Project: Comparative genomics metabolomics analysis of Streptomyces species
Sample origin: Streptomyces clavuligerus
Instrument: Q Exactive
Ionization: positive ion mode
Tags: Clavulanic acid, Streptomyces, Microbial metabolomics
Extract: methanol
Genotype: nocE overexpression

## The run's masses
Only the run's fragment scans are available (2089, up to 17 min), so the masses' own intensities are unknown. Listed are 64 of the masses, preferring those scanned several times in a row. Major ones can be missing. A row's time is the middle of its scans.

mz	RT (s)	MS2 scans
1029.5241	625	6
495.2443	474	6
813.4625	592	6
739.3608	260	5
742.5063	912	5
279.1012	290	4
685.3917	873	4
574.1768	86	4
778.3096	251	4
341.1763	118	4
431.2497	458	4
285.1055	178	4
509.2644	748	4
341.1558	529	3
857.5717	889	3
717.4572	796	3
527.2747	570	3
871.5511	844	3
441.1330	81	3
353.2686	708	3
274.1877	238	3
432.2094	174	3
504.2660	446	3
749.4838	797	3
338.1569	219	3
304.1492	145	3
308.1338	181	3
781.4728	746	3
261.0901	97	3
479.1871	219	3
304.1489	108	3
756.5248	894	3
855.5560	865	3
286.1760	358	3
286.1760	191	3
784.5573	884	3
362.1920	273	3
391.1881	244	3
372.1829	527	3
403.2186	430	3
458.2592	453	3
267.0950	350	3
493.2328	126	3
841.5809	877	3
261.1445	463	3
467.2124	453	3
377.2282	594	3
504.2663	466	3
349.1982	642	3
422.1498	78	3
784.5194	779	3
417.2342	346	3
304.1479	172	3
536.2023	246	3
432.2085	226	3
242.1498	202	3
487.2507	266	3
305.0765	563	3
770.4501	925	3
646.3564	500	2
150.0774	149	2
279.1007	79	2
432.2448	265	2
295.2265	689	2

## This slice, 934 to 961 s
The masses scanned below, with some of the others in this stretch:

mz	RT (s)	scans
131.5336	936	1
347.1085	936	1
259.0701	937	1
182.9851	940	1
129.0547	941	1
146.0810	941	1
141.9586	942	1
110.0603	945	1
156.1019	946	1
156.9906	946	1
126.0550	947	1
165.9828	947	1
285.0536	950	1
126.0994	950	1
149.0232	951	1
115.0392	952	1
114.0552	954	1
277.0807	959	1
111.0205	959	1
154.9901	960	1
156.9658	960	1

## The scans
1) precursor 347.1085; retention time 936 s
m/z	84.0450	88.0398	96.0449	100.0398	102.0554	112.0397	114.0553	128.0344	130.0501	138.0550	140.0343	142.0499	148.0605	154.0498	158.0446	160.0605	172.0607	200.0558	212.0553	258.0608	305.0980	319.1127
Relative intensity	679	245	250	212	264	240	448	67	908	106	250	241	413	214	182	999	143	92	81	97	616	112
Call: Ion C13H19N2O9+, likely [M+H]+ of C13H18N2O9; structure open. Likely class: Carboxylic acids and derivatives.
Peaks:
84.0450 C4H6NO+
88.0398 C3H6NO2+
96.0449 C5H6NO+
100.0398 C4H6NO2+
102.0554 C4H8NO2+
112.0397 C5H6NO2+
114.0553 C5H8NO2+
128.0344 C5H6NO3+
130.0501 C5H8NO3+
138.0550 C7H8NO2+
140.0343 C6H6NO3+
142.0499 C6H8NO3+
148.0605 C5H10NO4+ (C8H9NO5 lost)
154.0498 C7H8NO3+ (C6H11NO6 lost)
158.0446 C6H8NO4+ (C7H11NO5 lost)
160.0605 C6H10NO4+ (C7H9NO5 lost)
172.0607 C7H10NO4+ (C6H9NO5 lost)
200.0558 C8H10NO5+ (C5H9NO4 lost)
212.0553 C9H10NO5+ (C4H9NO4 lost)
258.0608 C10H12NO7+ (C3H7NO2 lost)
305.0980 C11H17N2O8+ (C2H2O lost)

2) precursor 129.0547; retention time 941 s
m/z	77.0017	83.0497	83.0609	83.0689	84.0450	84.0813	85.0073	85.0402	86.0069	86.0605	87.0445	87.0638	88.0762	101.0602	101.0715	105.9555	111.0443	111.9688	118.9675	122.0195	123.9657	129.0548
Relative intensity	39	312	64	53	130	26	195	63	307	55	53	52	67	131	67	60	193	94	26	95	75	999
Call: Ion C6H9O3+, likely [M+H]+ of C6H8O3; structure open.

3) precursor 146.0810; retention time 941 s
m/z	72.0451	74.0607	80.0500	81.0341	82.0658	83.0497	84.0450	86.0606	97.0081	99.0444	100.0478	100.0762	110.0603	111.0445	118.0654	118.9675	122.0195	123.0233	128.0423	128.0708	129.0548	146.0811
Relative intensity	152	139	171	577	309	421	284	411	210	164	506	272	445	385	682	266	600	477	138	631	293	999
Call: Appears at about the same time as scan 2, and the two masses fit one molecule, C6H8O3, as [M+H]+ there and [M+NH4]+ here. The ion is then C6H12NO3+.
Peaks:
72.0451 C3H6NO+ (C3H6O2 lost)
74.0607 C3H8NO+ (C3H4O2 lost)
80.0500 C5H6N+
81.0341 C5H5O+
82.0658 C5H8N+ (CH2O2 + H2O lost)
83.0497 C5H7O+ (CH5NO2 lost)
84.0450 C4H6NO+ (C2H6O2 lost)
86.0606 C4H8NO+ (C2H4O2 lost)
99.0444 C5H7O2+ (CH5NO lost)
100.0762 C5H10NO+ (CH2O2 lost)
110.0603 C6H8NO+ (2 H2O lost)
111.0445 C6H7O2+ (H2O + NH3 lost)
128.0708 C6H10NO2+ (H2O lost)
129.0548 C6H9O3+ (NH3 lost)
146.0811 precursor

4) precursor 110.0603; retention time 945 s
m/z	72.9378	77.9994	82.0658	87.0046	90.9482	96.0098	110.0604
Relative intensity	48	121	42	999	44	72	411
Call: Ion formula probably C6H8NO+. Some main peaks are unassigned, so the spectrum may be mixed.

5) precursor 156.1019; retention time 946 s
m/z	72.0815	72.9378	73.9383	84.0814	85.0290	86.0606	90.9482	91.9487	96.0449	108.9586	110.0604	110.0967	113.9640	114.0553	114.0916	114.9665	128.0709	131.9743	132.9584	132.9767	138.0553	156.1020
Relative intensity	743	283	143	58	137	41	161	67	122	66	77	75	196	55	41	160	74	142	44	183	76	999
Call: Ion formula C8H14NO2+; adduct and structure open.

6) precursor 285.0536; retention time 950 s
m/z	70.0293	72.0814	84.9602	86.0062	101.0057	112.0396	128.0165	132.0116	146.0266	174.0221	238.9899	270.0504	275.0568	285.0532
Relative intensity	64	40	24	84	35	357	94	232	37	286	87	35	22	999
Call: Candidate ion formulas, none certain: C11H13N2O5S+ 0.72. The first would be C11H12N2O5S as [M+H]+. Assuming C11H13N2O5S+: peaks explained: 174.0221 C6H8NO3S+, 146.0266 C5H8NO2S+, 132.0116 C4H6NO2S+, 128.0165 C5H6NOS+, 112.0396 C5H6NO2+, 101.0057 C4H5OS+, 86.0062 C3H4NS+, 70.0293 C3H4NO+.

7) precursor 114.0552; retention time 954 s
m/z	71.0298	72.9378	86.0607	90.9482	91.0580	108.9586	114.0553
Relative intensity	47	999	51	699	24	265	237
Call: Ion formula probably C5H8NO2+. Possibly formed in the source. Some main peaks are unassigned, so the spectrum may be mixed.

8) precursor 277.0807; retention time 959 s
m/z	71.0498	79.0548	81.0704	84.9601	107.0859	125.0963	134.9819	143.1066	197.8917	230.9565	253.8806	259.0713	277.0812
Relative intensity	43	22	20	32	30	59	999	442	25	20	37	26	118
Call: Ion C9H19NaO6P+, likely [M+Na]+ of C9H19O6P; structure open.
Peaks:
71.0498 C4H7O+
125.0963 C8H13O+
134.9819 CH5NaO4P+ (C8H14O2 lost)
143.1066 C8H15O2+ (CH4NaO4P lost)
277.0812 precursor

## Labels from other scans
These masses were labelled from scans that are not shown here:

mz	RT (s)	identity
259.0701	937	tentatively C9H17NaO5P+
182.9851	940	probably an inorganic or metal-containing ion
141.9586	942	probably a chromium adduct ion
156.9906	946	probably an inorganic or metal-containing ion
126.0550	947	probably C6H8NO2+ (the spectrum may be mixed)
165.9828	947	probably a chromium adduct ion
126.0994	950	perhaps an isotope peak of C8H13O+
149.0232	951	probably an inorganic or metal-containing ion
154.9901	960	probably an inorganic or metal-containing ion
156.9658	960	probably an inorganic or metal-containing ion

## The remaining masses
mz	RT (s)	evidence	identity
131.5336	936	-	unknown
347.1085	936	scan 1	probably C13H18N2O9 [M+H]+
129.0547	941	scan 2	probably C6H8O3 [M+H]+
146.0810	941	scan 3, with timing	probably [M+NH4]+ of the molecule that gives 129.0547 (C6H8O3)
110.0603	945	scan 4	tentatively C6H8NO+ (the spectrum may be mixed)
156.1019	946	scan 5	probably C8H14NO2+
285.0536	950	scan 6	unknown
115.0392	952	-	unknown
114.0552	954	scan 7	tentatively C5H8NO2+ (the spectrum may be mixed)
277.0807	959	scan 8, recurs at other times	probably C9H19O6P [M+Na]+ (perhaps background, or a peak's tail)
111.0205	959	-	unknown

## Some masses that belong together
- At 941 s, 2 masses probably come from one molecule, C6H8O3: 129.0547 [M+H]+ and 146.0810 [M+NH4]+.